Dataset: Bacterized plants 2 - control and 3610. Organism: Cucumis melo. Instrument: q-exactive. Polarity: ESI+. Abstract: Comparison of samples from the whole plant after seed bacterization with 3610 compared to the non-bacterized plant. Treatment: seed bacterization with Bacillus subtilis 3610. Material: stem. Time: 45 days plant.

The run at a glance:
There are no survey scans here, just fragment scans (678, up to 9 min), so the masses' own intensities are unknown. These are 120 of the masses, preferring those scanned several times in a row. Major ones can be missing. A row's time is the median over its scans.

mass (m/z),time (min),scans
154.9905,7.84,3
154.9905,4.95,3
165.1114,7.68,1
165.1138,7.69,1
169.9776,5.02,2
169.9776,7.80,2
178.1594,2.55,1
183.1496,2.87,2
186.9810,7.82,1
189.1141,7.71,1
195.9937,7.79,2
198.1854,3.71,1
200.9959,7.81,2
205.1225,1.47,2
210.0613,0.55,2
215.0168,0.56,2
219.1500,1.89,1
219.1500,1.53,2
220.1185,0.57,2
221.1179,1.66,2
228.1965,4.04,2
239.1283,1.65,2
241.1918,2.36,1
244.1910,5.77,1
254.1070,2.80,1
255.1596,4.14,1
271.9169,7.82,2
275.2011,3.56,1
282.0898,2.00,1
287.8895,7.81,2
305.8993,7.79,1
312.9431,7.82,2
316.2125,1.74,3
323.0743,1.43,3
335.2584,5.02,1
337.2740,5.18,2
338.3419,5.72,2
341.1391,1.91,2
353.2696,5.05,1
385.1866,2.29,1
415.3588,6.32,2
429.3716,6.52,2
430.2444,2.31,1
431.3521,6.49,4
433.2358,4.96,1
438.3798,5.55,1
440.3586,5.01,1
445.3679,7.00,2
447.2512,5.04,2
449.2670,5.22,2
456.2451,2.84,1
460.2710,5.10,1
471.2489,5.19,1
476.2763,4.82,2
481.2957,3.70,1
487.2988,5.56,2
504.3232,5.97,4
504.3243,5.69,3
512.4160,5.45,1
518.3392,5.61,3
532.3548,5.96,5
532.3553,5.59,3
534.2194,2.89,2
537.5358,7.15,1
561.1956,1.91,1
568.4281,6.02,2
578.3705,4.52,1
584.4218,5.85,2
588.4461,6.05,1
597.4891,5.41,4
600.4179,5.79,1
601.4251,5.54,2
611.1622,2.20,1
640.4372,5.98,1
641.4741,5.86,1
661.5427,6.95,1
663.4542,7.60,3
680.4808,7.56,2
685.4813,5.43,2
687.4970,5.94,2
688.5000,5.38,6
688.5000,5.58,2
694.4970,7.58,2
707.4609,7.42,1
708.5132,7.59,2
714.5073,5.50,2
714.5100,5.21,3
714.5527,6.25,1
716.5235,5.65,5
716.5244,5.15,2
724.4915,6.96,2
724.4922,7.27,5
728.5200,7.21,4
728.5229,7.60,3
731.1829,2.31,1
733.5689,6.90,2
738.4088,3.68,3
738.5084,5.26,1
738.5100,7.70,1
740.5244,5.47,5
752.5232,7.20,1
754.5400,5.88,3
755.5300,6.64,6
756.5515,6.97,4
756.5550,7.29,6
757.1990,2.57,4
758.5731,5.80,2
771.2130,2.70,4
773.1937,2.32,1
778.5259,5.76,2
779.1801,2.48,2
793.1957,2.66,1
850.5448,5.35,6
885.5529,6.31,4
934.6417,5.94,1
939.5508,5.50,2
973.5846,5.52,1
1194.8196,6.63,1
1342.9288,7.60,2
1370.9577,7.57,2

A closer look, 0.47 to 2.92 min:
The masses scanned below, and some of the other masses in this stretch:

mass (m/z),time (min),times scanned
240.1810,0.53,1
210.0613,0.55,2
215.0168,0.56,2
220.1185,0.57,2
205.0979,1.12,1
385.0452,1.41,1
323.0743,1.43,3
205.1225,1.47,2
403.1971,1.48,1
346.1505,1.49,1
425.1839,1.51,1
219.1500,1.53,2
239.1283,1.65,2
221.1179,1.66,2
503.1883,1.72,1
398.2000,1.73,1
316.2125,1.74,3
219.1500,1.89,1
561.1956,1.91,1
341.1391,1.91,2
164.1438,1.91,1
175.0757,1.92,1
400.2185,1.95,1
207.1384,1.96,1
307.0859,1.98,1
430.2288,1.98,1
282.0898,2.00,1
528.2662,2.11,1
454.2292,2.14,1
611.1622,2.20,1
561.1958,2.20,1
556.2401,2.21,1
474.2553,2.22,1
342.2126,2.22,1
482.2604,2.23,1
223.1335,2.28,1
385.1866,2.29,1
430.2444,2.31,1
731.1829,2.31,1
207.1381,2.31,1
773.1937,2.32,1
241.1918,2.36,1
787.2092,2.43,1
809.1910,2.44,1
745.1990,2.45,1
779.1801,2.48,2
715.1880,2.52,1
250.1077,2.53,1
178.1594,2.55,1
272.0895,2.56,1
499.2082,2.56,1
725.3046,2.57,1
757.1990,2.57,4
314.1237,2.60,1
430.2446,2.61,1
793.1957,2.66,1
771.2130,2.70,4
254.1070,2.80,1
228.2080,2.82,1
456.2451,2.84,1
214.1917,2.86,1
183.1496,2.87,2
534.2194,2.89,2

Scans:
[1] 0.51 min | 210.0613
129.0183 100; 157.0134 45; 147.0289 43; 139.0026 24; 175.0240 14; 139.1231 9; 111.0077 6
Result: Level 2: Citric acid | C6H8O7 | [M+NH4]+ | O=C(O)CC(O)(CC(=O)O)C(=O)O.
Peak assignments:
m/z 111.0077 C5H3O3+
m/z 129.0183 C5H5O4+
m/z 147.0289 C5H7O5+ loss of CH5NO2
m/z 157.0134 C6H5O5+ loss of 2 H2O + NH3
m/z 175.0240 C6H7O6+ loss of H2O + NH3

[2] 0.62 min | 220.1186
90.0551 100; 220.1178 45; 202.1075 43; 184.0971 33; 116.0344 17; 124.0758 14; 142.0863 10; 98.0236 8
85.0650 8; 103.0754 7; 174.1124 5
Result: [M+H]+ of pantothenic acid (C9H17NO5); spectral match. CC(C)(CO)C(O)C(=O)NCCC(=O)O.
Peak assignments:
m/z 85.0650 C5H9O+
m/z 90.0551 C3H8NO2+
m/z 98.0236 C4H4NO2+
m/z 103.0754 C5H11O2+ (piece *C(O)C(C)(C)CO)
m/z 116.0344 C4H6NO3+ (piece *C(=O)NCCC(=O)O)
m/z 124.0758 C7H10NO+
m/z 142.0863 C7H12NO2+ loss of C2H6O3
m/z 174.1124 C8H16NO3+ loss of CH2O2
m/z 184.0971 C9H14NO3+ loss of 2 H2O
m/z 202.1075 C9H16NO4+ loss of H2O
m/z 220.1178 C9H18NO5+ (precursor)

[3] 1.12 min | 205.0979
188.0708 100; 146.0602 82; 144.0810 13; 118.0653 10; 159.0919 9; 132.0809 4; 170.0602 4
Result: Putatively Tryptophan (C11H12N2O2, [M+H]+): c1[nH]c2ccccc2c1CC(N)C(=O)O Ambiguous: O=C(O)CNCc1c[nH]c2ccccc12 fits too.
Peak assignments:
m/z 118.0653 C8H8N+ loss of C3H5NO2
m/z 132.0809 C9H10N+ loss of C2H3NO2
m/z 144.0810 C10H10N+ loss of CH3NO2
m/z 146.0602 C9H8NO+ loss of C2H5NO
m/z 159.0919 C10H11N2+ loss of CH2O2
m/z 170.0602 C11H8NO+ loss of H2O + NH3
m/z 188.0708 C11H10NO2+ loss of NH3

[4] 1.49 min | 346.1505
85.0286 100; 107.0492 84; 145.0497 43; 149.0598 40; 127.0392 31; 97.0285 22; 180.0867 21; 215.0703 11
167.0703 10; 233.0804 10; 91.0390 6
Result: Composition C15H24NO8+; not identified further. Likely class: Organooxygen compounds.
Peak assignments:
m/z 85.0286 C4H5O2+
m/z 91.0390 C3H7O3+
m/z 97.0285 C5H5O2+
m/z 107.0492 C7H7O+
m/z 127.0392 C6H7O3+
m/z 145.0497 C6H9O4+
m/z 149.0598 C9H9O2+
m/z 167.0703 C9H11O3+
m/z 180.0867 C6H14NO5+
m/z 215.0703 C13H11O3+
m/z 233.0804 C13H13O4+

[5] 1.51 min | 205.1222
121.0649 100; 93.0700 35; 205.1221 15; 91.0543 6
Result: Composition C13H17O2+; not identified further.
Peak assignments:
m/z 91.0543 C7H7+
m/z 93.0700 C7H9+
m/z 121.0649 C8H9O+ loss of C5H8O
m/z 205.1221 C13H17O2+ (precursor)

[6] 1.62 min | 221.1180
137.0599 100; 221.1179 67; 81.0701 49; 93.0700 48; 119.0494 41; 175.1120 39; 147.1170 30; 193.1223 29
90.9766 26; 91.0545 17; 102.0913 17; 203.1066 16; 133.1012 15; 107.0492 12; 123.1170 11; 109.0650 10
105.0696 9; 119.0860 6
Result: Composition C13H17O3+; not identified further.
Peak assignments:
m/z 81.0701 C6H9+
m/z 91.0545 C7H7+
m/z 93.0700 C7H9+
m/z 105.0696 C8H9+
m/z 107.0492 C7H7O+
m/z 109.0650 C7H9O+
m/z 119.0494 C8H7O+
m/z 119.0860 C9H11+
m/z 123.1170 C9H15+ loss of C4H2O3
m/z 133.1012 C10H13+ loss of C3H4O3
m/z 137.0599 C8H9O2+ loss of C5H8O
m/z 147.1170 C11H15+ loss of C2H2O3
m/z 175.1120 C12H15O+ loss of CH2O2
m/z 193.1223 C12H17O2+ loss of CO
m/z 203.1066 C13H15O2+ loss of H2O
m/z 221.1179 C13H17O3+ (precursor)

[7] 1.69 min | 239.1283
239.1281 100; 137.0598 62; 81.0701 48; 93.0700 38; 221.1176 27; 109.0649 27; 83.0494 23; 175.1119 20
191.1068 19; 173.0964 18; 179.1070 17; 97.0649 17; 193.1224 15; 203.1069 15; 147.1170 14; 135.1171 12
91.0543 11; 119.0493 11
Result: Composition C13H19O4+; not identified further.
Peak assignments:
m/z 81.0701 C6H9+
m/z 83.0494 C5H7O+
m/z 91.0543 C7H7+
m/z 93.0700 C7H9+
m/z 97.0649 C6H9O+
m/z 109.0649 C7H9O+
m/z 119.0493 C8H7O+
m/z 135.1171 C10H15+
m/z 137.0598 C8H9O2+
m/z 147.1170 C11H15+ loss of C2H4O4
m/z 173.0964 C12H13O+
m/z 175.1119 C12H15O+ loss of CH2O2 + H2O
m/z 179.1070 C11H15O2+ loss of C2H4O2
m/z 191.1068 C12H15O2+ loss of CH4O2
m/z 193.1224 C12H17O2+ loss of CH2O2
m/z 203.1069 C13H15O2+ loss of 2 H2O
m/z 221.1176 C13H17O3+ loss of H2O
m/z 239.1281 C13H19O4+ (precursor)

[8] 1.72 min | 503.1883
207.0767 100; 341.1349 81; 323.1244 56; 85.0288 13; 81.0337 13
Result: Likely formula C21H30N2O12 ([M+H]+, ion C21H31N2O12+).
Peak assignments:
m/z 81.0337 C5H5O+
m/z 85.0288 C4H5O2+
m/z 207.0767 C10H11N2O3+
m/z 323.1244 C15H19N2O6+
m/z 341.1349 C15H21N2O7+

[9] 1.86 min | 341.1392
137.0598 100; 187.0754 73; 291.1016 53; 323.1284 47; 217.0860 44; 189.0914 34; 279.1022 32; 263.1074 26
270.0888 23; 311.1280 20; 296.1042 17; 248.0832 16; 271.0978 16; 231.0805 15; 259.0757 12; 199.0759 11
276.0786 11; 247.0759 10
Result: Composition C20H21O5+; not identified further.
Peak assignments:
m/z 137.0598 C8H9O2+
m/z 187.0754 C12H11O2+
m/z 189.0914 C12H13O2+
m/z 199.0759 C13H11O2+
m/z 217.0860 C13H13O3+
m/z 231.0805 C17H11O+
m/z 247.0759 C17H11O2+
m/z 248.0832 C17H12O2+•
m/z 259.0757 C18H11O2+
m/z 263.1074 C18H15O2+ loss of C2H6O3
m/z 270.0888 C16H14O4+•
m/z 271.0978 C16H15O4+ loss of C4H6O
m/z 276.0786 C18H12O3+•
m/z 279.1022 C18H15O3+ loss of C2H6O2
m/z 291.1016 C19H15O3+
m/z 296.1042 C18H16O4+•
m/z 311.1280 C19H19O4+ loss of CH2O
m/z 323.1284 C20H19O4+ loss of H2O

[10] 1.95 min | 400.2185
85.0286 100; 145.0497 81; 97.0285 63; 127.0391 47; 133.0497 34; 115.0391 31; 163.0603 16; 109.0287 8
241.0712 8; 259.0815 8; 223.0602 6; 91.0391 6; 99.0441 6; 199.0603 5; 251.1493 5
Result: Likely formula C16H30O10 ([M+NH4]+, ion C16H34NO10+). Likely class: Fatty Acyls.
Possible structures for C16H30O10 [M+NH4]+ (probability):
13% CC(C)CCOC1OC(COC2OCC(O)C(O)C2O)C(O)C(O)C1O
7% CCCCCOC1OC(COC2OCC(O)C(O)C2O)C(O)C(O)C1O (in silico)
80% something else
Peak assignments:
m/z 85.0286 C4H5O2+
m/z 91.0391 C3H7O3+
m/z 97.0285 C5H5O2+
m/z 99.0441 C5H7O2+
m/z 109.0287 C6H5O2+
m/z 115.0391 C5H7O3+
m/z 127.0391 C6H7O3+
m/z 133.0497 C5H9O4+
m/z 145.0497 C6H9O4+
m/z 163.0603 C6H11O5+
m/z 199.0603 C9H11O5+
m/z 251.1493 C11H23O6+

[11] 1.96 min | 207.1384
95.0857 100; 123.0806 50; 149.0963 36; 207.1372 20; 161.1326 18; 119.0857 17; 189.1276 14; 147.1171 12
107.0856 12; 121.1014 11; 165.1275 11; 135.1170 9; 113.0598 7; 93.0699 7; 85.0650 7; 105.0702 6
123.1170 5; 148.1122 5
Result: Composition C13H19O2+; not identified further.
Possible structures for C13H18O2 [M+H]+ (probability):
8% 4-Oxo-b-ionone, CC(=O)C=CC1=C(C)C(=O)CCC1(C)C
5% 3,5,5-trimethyl-4-[(E)-3-oxobut-1-enyl]cyclohex-2-en-1-one, CC(=O)C=CC1C(C)=CC(=O)CC1(C)C
87% something else
Peak assignments:
m/z 85.0650 C5H9O+
m/z 93.0699 C7H9+
m/z 95.0857 C7H11+
m/z 105.0702 C8H9+
m/z 107.0856 C8H11+
m/z 113.0598 C6H9O2+ loss of C7H10
m/z 119.0857 C9H11+ loss of C4H8O2
m/z 121.1014 C9H13+ loss of C4H6O2
m/z 123.0806 C8H11O+ loss of C5H8O
m/z 123.1170 C9H15+ loss of C4H4O2
m/z 135.1170 C10H15+ loss of C3H4O2
m/z 147.1171 C11H15+ loss of C2H4O2
m/z 149.0963 C10H13O+ loss of C3H6O
m/z 161.1326 C12H17+ loss of CH2O2
m/z 165.1275 C11H17O+ loss of C2H2O
m/z 189.1276 C13H17O+ loss of H2O
m/z 207.1372 C13H19O2+ (precursor)

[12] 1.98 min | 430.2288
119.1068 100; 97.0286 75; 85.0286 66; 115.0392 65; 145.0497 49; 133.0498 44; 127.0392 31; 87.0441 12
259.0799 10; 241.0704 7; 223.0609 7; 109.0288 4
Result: Composition C17H36NO11+; not identified further.
Peak assignments:
m/z 85.0286 C4H5O2+
m/z 87.0441 C4H7O2+
m/z 97.0286 C5H5O2+
m/z 109.0288 C6H5O2+
m/z 115.0392 C5H7O3+
m/z 119.1068 C6H15O2+
m/z 127.0392 C6H7O3+
m/z 133.0498 C5H9O4+
m/z 145.0497 C6H9O4+
m/z 223.0609 C11H11O5+

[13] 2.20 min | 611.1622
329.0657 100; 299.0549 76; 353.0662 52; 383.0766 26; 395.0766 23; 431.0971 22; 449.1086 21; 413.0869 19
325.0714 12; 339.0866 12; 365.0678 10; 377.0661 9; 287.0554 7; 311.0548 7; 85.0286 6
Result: Composition C27H31O16+; not identified further. Likely class: Flavonoids.
Peak assignments:
m/z 85.0286 C4H5O2+
m/z 287.0554 C15H11O6+
m/z 299.0549 C16H11O6+
m/z 311.0548 C17H11O6+
m/z 325.0714 C18H13O6+
m/z 329.0657 C17H13O7+
m/z 339.0866 C19H15O6+
m/z 353.0662 C19H13O7+
m/z 383.0766 C20H15O8+
m/z 413.0869 C21H17O9+
m/z 431.0971 C21H19O10+
m/z 449.1086 C21H21O11+

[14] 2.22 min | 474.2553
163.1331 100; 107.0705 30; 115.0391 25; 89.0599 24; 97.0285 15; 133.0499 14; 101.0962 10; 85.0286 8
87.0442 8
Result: Likely formula C19H36O12 ([M+NH4]+, ion C19H40NO12+). Likely class: Organooxygen compounds.
Peak assignments:
m/z 85.0286 C4H5O2+
m/z 87.0442 C4H7O2+
m/z 89.0599 C4H9O2+
m/z 97.0285 C5H5O2+
m/z 101.0962 C6H13O+
m/z 107.0705 C4H11O3+
m/z 115.0391 C5H7O3+
m/z 133.0499 C5H9O4+
m/z 163.1331 C8H19O3+

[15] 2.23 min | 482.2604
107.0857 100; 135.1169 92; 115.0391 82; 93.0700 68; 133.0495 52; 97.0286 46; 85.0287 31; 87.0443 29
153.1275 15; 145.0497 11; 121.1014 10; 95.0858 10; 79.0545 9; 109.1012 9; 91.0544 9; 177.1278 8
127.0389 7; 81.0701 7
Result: Likely formula C21H36O11 ([M+NH4]+, ion C21H40NO11+).
Peak assignments:
m/z 79.0545 C6H7+
m/z 81.0701 C6H9+
m/z 85.0287 C4H5O2+
m/z 87.0443 C4H7O2+
m/z 91.0544 C7H7+
m/z 93.0700 C7H9+
m/z 95.0858 C7H11+
m/z 97.0286 C5H5O2+
m/z 107.0857 C8H11+
m/z 109.1012 C8H13+
m/z 115.0391 C5H7O3+
m/z 121.1014 C9H13+
m/z 127.0389 C6H7O3+
m/z 133.0495 C5H9O4+
m/z 135.1169 C10H15+
m/z 145.0497 C6H9O4+
m/z 153.1275 C10H17O+
m/z 177.1278 C12H17O+

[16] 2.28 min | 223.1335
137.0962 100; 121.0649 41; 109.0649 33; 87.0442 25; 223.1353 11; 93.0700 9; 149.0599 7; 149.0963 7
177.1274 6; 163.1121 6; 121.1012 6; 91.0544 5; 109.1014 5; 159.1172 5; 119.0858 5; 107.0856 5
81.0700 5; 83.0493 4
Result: Composition C13H19O3+; not identified further.
Peak assignments:
m/z 81.0700 C6H9+
m/z 83.0493 C5H7O+
m/z 87.0442 C4H7O2+
m/z 91.0544 C7H7+
m/z 93.0700 C7H9+
m/z 107.0856 C8H11+
m/z 109.0649 C7H9O+
m/z 109.1014 C8H13+
m/z 119.0858 C9H11+
m/z 121.0649 C8H9O+
m/z 121.1012 C9H13+
m/z 137.0962 C9H13O+ loss of C4H6O2
m/z 149.0599 C9H9O2+ loss of C4H10O
m/z 149.0963 C10H13O+ loss of C3H6O2
m/z 159.1172 C12H15+ loss of CH2O2 + H2O
m/z 163.1121 C11H15O+ loss of C2H4O2
m/z 177.1274 C12H17O+ loss of CH2O2
m/z 223.1353 C13H19O3+ (precursor)

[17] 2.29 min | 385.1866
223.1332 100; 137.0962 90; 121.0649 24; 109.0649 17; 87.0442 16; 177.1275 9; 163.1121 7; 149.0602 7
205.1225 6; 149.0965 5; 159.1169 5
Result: Likely formula C19H28O8 ([M+H]+, ion C19H29O8+).
Possible structures for C19H28O8 [M+H]+ (probability):
10% CC1=CC(=O)CC(C)(C)C1C=CC(=O)COC1OC(CO)C(O)C(O)C1O (in silico)
7% Excoecarioside B, CC1C=CC2(O1)C(COC1OC(CO)C(O)C(O)C1O)=CC(=O)CC2(C)C
83% something else
Peak assignments:
m/z 87.0442 C4H7O2+
m/z 109.0649 C7H9O+
m/z 121.0649 C8H9O+
m/z 137.0962 C9H13O+
m/z 149.0602 C9H9O2+
m/z 149.0965 C10H13O+
m/z 159.1169 C12H15+
m/z 163.1121 C11H15O+
m/z 177.1275 C12H17O+
m/z 205.1225 C13H17O2+
m/z 223.1332 C13H19O3+

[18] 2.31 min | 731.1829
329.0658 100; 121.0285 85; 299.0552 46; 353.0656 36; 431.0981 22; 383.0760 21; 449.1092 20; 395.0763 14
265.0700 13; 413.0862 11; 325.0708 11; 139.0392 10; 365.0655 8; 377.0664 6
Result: Likely formula C34H34O18 ([M+H]+, ion C34H35O18+). Likely class: Flavonoids.
Peak assignments:
m/z 121.0285 C7H5O2+
m/z 139.0392 C7H7O3+
m/z 265.0700 C13H13O6+
m/z 299.0552 C16H11O6+
m/z 325.0708 C18H13O6+
m/z 329.0658 C17H13O7+
m/z 353.0656 C19H13O7+
m/z 365.0655 C20H13O7+
m/z 377.0664 C21H13O7+
m/z 383.0760 C20H15O8+
m/z 395.0763 C21H15O8+
m/z 413.0862 C21H17O9+
m/z 431.0981 C21H19O10+
m/z 449.1092 C21H21O11+

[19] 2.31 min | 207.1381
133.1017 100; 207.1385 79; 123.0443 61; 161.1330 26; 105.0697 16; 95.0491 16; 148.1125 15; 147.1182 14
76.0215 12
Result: Likely formula C13H18O2 ([M+H]+, ion C13H19O2+).
Possible structures (probability):
20% 8-tricyclo[5.2.1.02,6]dec-3-enyl propanoate, CCC(=O)OC1CC2CC1C1CC=CC21 as [M+H]+
4% Methyl jasmonate, CCC=CCC1C(=O)CCC1CC(=O)OC as [M+H-H2O]+
76% something else
Peak assignments:
m/z 95.0491 C6H7O+
m/z 105.0697 C8H9+
m/z 123.0443 C7H7O2+ loss of C6H12
m/z 133.1017 C10H13+ loss of C3H6O2
m/z 161.1330 C12H17+ loss of CH2O2
m/z 207.1385 C13H19O2+ (precursor)

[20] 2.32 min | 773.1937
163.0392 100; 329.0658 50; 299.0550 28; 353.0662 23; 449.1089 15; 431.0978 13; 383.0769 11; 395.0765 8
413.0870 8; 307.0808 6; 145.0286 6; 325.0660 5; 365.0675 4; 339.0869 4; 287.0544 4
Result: Likely formula C36H36O19 ([M+H]+, ion C36H37O19+). Likely class: Flavonoids.
Possible structures for C36H36O19 [M+H]+ (probability):
14% O=C(C=Cc1ccc(O)c(O)c1)OCC1OC(OC2C(c3c(O)cc4oc(-c5ccc(O)c(O)c5)cc(=O)c4c3O)OC(CO)C(O)C2O)C(O)C(O)C1O (in silico)
6% O=C(C=Cc1ccc(O)c(O)c1)OCC1OC(Oc2cc3oc(-c4ccc(O)c(O)c4)cc(=O)c3c(O)c2C2OC(CO)C(O)C(O)C2O)C(O)C(O)C1O (in silico)
80% something else
Peak assignments:
m/z 145.0286 C9H5O2+
m/z 163.0392 C9H7O3+
m/z 287.0544 C15H11O6+
m/z 299.0550 C16H11O6+
m/z 307.0808 C15H15O7+
m/z 329.0658 C17H13O7+
m/z 339.0869 C19H15O6+
m/z 353.0662 C19H13O7+
m/z 365.0675 C20H13O7+
m/z 383.0769 C20H15O8+
m/z 395.0765 C21H15O8+
m/z 413.0870 C21H17O9+
m/z 431.0978 C21H19O10+
m/z 449.1089 C21H21O11+

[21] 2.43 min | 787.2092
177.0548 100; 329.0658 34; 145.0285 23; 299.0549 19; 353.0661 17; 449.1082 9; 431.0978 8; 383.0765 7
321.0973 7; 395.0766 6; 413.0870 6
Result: [M+H]+ of C37H38O19: COc1cc(C=CC(=O)OCC2OC(OC3C(c4c(O)cc5oc(-c6ccc(O)c(O)c6)cc(=O)c5c4O)OC(CO)C(O)C3O)C(O)C(O)C2O)ccc1O, or an isomer much like it. Likely class: Flavonoids.
Possible structures for C37H38O19 [M+H]+ (probability):
19% COc1cc(C=CC(=O)OCC2OC(OC3C(c4c(O)cc5oc(-c6ccc(O)c(O)c6)cc(=O)c5c4O)OC(CO)C(O)C3O)C(O)C(O)C2O)ccc1O
8% 7-O-(6-feruoylglucosyl)isoorientin, COc1cc(C=CC(=O)OCC2OC(Oc3cc4oc(-c5ccc(O)c(O)c5)cc(=O)c4c(O)c3C3OC(CO)C(O)C(O)C3O)C(O)C(O)C2O)ccc1O
73% something else
Peak assignments:
m/z 145.0285 C9H5O2+
m/z 177.0548 C10H9O3+
m/z 299.0549 C16H11O6+
m/z 321.0973 C16H17O7+
m/z 329.0658 C17H13O7+
m/z 353.0661 C19H13O7+
m/z 383.0765 C20H15O8+
m/z 395.0766 C21H15O8+
m/z 413.0870 C21H17O9+
m/z 431.0978 C21H19O10+
m/z 449.1082 C21H21O11+

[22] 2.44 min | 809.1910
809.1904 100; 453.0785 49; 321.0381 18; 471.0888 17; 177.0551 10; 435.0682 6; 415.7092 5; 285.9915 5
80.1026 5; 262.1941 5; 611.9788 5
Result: Comes out with scan 21, and the two masses fit one molecule, C37H38O19, as [M+H]+ there and [M+Na]+ here. [M+Na]+ of C37H38O19: COc1cc(C=CC(=O)OCC2OC(OC3C(c4c(O)cc5oc(-c6ccc(O)c(O)c6)cc(=O)c5c4O)OC(CO)C(O)C3O)C(O)C(O)C2O)ccc1O, or an isomer much like it. Likely class: Flavonoids.
Possible structures for C37H38O19 [M+Na]+ (probability):
23% COc1cc(C=CC(=O)OCC2OC(OC3C(c4c(O)cc5oc(-c6ccc(O)c(O)c6)cc(=O)c5c4O)OC(CO)C(O)C3O)C(O)C(O)C2O)ccc1O
77% something else
Peak assignments:
m/z 177.0551 C10H9O3+
m/z 435.0682 C21H16NaO9+
m/z 453.0785 C21H18NaO10+
m/z 471.0888 C21H20NaO11+
m/z 809.1904 C37H38NaO19+ (precursor)

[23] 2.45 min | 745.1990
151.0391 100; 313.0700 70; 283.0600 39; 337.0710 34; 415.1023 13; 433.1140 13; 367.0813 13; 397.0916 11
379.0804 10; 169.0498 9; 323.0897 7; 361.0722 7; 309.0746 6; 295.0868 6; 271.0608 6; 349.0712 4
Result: Likely formula C35H36O18 ([M+H]+, ion C35H37O18+). Likely class: Flavonoids.
Possible structures for C35H36O18 [M+H]+ (probability):
10% COc1cc(C(=O)OCC2OC(OC3C(c4c(O)cc5oc(-c6ccc(O)cc6)cc(=O)c5c4O)OC(CO)C(O)C3O)C(O)C(O)C2O)ccc1O (in silico)
90% something else
Peak assignments:
m/z 151.0391 C8H7O3+
m/z 169.0498 C8H9O4+
m/z 271.0608 C15H11O5+
m/z 283.0600 C16H11O5+
m/z 309.0746 C18H13O5+
m/z 313.0700 C17H13O6+
m/z 337.0710 C19H13O6+
m/z 349.0712 C20H13O6+
m/z 361.0722 C21H13O6+
m/z 367.0813 C20H15O7+
m/z 379.0804 C21H15O7+
m/z 397.0916 C21H17O8+
m/z 415.1023 C21H19O9+
m/z 433.1140 C21H21O10+

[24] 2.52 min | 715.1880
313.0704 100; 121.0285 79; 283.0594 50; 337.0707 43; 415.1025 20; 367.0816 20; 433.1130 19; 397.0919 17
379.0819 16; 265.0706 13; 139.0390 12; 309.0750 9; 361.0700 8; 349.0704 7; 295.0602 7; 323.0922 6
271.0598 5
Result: Likely formula C34H34O17 ([M+H]+, ion C34H35O17+).
Possible structures for C34H34O17 [M+H]+ (probability):
15% O=C(OCC1OC(OC2C(c3c(O)cc4oc(-c5ccc(O)cc5)cc(=O)c4c3O)OC(CO)C(O)C2O)C(O)C(O)C1O)c1ccc(O)cc1 (in silico)
6% O=C(OCC1OC(Oc2cc3oc(-c4ccc(O)cc4)cc(=O)c3c(O)c2C2OC(CO)C(O)C(O)C2O)C(O)C(O)C1O)c1ccc(O)cc1 (in silico)
79% something else
Peak assignments:
m/z 121.0285 C7H5O2+
m/z 139.0390 C7H7O3+
m/z 265.0706 C13H13O6+
m/z 271.0598 C15H11O5+
m/z 283.0594 C16H11O5+
m/z 295.0602 C17H11O5+
m/z 309.0750 C18H13O5+
m/z 313.0704 C17H13O6+
m/z 323.0922 C19H15O5+
m/z 337.0707 C19H13O6+
m/z 349.0704 C20H13O6+
m/z 361.0700 C21H13O6+
m/z 367.0816 C20H15O7+
m/z 379.0819 C21H15O7+
m/z 397.0919 C21H17O8+
m/z 415.1025 C21H19O9+
m/z 433.1130 C21H21O10+

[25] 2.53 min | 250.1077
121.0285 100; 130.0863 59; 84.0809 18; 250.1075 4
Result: Likely formula C13H15NO4 ([M+H]+, ion C13H16NO4+).
Possible structures for C13H15NO4 [M+H]+ (probability):
12% 1-(4-hydroxybenzoyl)piperidine-2-carboxylic acid, O=C(O)C1CCCCN1C(=O)c1ccc(O)cc1
5% 1-(4-hydroxybenzoyl)-2-methylpyrrolidine-2-carboxylic acid, CC1(C(=O)O)CCCN1C(=O)c1ccc(O)cc1
83% something else
Peak assignments:
m/z 84.0809 C5H10N+
m/z 121.0285 C7H5O2+
m/z 130.0863 C6H12NO2+
m/z 250.1075 C13H16NO4+ (precursor)

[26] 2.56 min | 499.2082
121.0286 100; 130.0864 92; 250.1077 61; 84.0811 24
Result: Comes out with scan 25, and together they fit one molecule, C13H15NO4, as [M+H]+ there and [2M+H]+ here. The ion is then C26H31N2O8+.
Peak assignments:
m/z 84.0811 C5H10N+
m/z 121.0286 C7H5O2+
m/z 130.0864 C6H12NO2+
m/z 250.1077 C13H16NO4+

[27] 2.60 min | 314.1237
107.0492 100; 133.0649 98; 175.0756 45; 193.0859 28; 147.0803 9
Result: Composition C14H20NO7+; not identified further.
Peak assignments:
m/z 107.0492 C7H7O+
m/z 133.0649 C9H9O+
m/z 147.0803 C10H11O+
m/z 175.0756 C11H11O2+
m/z 193.0859 C11H13O3+

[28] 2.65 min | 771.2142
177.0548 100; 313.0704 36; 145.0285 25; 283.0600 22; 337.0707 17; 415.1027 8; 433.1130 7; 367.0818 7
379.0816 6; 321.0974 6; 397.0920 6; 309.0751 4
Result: Composition C37H39O18+; not identified further. Likely class: Flavonoids.
Peak assignments:
m/z 145.0285 C9H5O2+
m/z 177.0548 C10H9O3+
m/z 283.0600 C16H11O5+
m/z 309.0751 C18H13O5+
m/z 313.0704 C17H13O6+
m/z 321.0974 C16H17O7+
m/z 337.0707 C19H13O6+
m/z 367.0818 C20H15O7+
m/z 379.0816 C21H15O7+
m/z 397.0920 C21H17O8+
m/z 415.1027 C21H19O9+
m/z 433.1130 C21H21O10+

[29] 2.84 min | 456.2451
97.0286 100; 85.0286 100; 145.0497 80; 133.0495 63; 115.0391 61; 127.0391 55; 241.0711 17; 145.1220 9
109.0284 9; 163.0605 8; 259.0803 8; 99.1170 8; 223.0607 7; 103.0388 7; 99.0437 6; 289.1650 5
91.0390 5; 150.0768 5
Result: Likely formula C19H34O11 ([M+NH4]+, ion C19H38NO11+).
Peak assignments:
m/z 85.0286 C4H5O2+
m/z 91.0390 C3H7O3+
m/z 97.0286 C5H5O2+
m/z 99.0437 C5H7O2+
m/z 99.1170 C7H15+
m/z 103.0388 C4H7O3+
m/z 109.0284 C6H5O2+
m/z 115.0391 C5H7O3+
m/z 127.0391 C6H7O3+
m/z 133.0495 C5H9O4+
m/z 145.0497 C6H9O4+
m/z 145.1220 C8H17O2+
m/z 150.0768 C5H12NO4+
m/z 163.0605 C6H11O5+
m/z 223.0607 C11H11O5+
m/z 241.0711 C11H13O6+
m/z 289.1650 C14H25O6+

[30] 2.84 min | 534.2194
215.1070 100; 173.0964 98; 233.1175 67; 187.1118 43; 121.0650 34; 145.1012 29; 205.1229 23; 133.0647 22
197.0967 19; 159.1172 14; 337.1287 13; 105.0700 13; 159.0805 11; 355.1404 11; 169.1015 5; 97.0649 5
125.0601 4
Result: Likely formula C23H32O13 ([M+NH4]+, ion C23H36NO13+).
Peak assignments:
m/z 97.0649 C6H9O+
m/z 105.0700 C8H9+
m/z 121.0650 C8H9O+
m/z 125.0601 C7H9O2+
m/z 133.0647 C9H9O+
m/z 145.1012 C11H13+
m/z 159.0805 C11H11O+
m/z 159.1172 C12H15+
m/z 169.1015 C13H13+
m/z 173.0964 C12H13O+
m/z 187.1118 C13H15O+
m/z 197.0967 C14H13O+
m/z 205.1229 C13H17O2+
m/z 215.1070 C14H15O2+
m/z 233.1175 C14H17O3+
m/z 337.1287 C17H21O7+
m/z 355.1404 C17H23O8+

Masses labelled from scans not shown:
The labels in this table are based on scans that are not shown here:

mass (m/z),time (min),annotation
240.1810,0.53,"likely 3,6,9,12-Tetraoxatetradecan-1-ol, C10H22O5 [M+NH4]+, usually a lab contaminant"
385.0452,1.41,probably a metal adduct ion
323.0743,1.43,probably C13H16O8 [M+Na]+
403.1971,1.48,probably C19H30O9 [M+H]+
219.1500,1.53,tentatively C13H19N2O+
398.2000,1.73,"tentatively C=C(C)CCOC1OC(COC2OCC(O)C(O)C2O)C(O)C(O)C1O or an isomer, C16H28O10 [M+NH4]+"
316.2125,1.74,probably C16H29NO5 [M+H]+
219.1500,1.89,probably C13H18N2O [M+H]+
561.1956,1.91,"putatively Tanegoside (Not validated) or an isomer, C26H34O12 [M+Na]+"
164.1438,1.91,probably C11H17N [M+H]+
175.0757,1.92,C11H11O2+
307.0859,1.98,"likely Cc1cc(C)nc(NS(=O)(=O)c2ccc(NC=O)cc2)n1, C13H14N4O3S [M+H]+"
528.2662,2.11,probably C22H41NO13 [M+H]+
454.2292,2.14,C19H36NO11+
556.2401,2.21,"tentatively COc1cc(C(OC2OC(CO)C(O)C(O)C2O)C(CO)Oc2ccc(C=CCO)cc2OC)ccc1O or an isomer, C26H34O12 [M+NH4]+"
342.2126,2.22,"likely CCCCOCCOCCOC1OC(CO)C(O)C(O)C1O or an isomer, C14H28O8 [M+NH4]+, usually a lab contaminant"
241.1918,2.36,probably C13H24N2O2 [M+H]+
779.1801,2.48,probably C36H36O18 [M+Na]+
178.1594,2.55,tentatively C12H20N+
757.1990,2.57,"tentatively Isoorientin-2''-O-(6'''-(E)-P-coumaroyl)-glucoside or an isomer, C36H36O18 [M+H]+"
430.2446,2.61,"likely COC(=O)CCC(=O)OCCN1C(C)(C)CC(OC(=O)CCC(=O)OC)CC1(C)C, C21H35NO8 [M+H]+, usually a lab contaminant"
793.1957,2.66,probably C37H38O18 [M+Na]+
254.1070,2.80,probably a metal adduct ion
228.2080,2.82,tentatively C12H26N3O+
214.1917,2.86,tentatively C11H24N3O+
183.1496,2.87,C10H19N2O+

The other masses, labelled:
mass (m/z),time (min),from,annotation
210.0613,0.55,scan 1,"putatively Citric acid, C6H8O7 [M+NH4]+"
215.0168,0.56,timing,probably [M+Na]+ of the molecule that gives 210.0613 (putatively Citric acid)
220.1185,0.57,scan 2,"putatively pantothenic acid, C9H17NO5 [M+H]+"
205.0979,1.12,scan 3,"putatively Tryptophan or an isomer, C11H12N2O2 [M+H]+"
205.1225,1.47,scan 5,C13H17O2+
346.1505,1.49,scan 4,C15H24NO8+
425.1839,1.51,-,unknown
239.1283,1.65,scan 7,C13H19O4+
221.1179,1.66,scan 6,C13H17O3+
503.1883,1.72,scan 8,probably C21H30N2O12 [M+H]+
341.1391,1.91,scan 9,C20H21O5+
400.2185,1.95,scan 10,probably C16H30O10 [M+NH4]+
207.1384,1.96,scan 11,C13H19O2+
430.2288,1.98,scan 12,C17H36NO11+
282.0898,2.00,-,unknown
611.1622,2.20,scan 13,C27H31O16+
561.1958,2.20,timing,probably [M+Na]+ of the molecule that gives 556.2401 (C26H34O12)
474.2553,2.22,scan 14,probably C19H36O12 [M+NH4]+
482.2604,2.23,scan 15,probably C21H36O11 [M+NH4]+
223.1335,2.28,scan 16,C13H19O3+
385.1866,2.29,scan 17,probably C19H28O8 [M+H]+
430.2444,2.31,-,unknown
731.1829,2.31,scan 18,probably C34H34O18 [M+H]+
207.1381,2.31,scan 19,probably C13H18O2 [M+H]+
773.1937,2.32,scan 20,probably C36H36O19 [M+H]+
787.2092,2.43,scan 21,"COc1cc(C=CC(=O)OCC2OC(OC3C(c4c(O)cc5oc(-c6ccc(O)c(O)c6)cc(=O)c5c4O)OC(CO)C(O)C3O)C(O)C(O)C2O)ccc1O or an isomer, C37H38O19 [M+H]+"
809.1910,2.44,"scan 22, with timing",probably [M+Na]+ of the molecule that gives 787.2092 (C37H38O19)
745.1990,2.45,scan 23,probably C35H36O18 [M+H]+
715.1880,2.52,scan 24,probably C34H34O17 [M+H]+
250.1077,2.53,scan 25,probably C13H15NO4 [M+H]+
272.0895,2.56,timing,probably [M+Na]+ of the molecule that gives 250.1077 (C13H15NO4)
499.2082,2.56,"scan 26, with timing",probably [2M+H]+ of the molecule that gives 250.1077 (C13H15NO4)
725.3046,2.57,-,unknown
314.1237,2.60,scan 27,C14H20NO7+
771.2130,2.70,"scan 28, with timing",probably [M+H]+ of the molecule that gives 793.1957 (C37H38O18)
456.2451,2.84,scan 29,probably C19H34O11 [M+NH4]+
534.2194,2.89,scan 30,probably C23H32O13 [M+NH4]+

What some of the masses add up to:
- At 0.55 min, 2 masses probably come from one molecule, putatively Citric acid (C6H8O7): 210.0613 [M+NH4]+ and 215.0168 [M+Na]+.
- At 2.21 min, 2 masses probably come from one molecule, tentatively COc1cc(C(OC2OC(CO)C(O)C(O)C2O)C(CO)Oc2ccc(C=CCO)cc2OC)ccc1O or an isomer (C26H34O12): 556.2401 [M+NH4]+ and 561.1958 [M+Na]+.
- At 2.43 min, 2 masses probably come from one molecule, COc1cc(C=CC(=O)OCC2OC(OC3C(c4c(O)cc5oc(-c6ccc(O)c(O)c6)cc(=O)c5c4O)OC(CO)C(O)C3O)C(O)C(O)C2O)ccc1O or an isomer (C37H38O19): 787.2092 [M+H]+ and 809.1910 [M+Na]+.
- At 2.53 min, 3 masses probably come from one molecule, C13H15NO4: 250.1077 [M+H]+, 272.0895 [M+Na]+ and 499.2082 [2M+H]+.
- At 2.66 min, 2 masses probably come from one molecule, C37H38O18: 793.1957 [M+Na]+ and 771.2130 [M+H]+.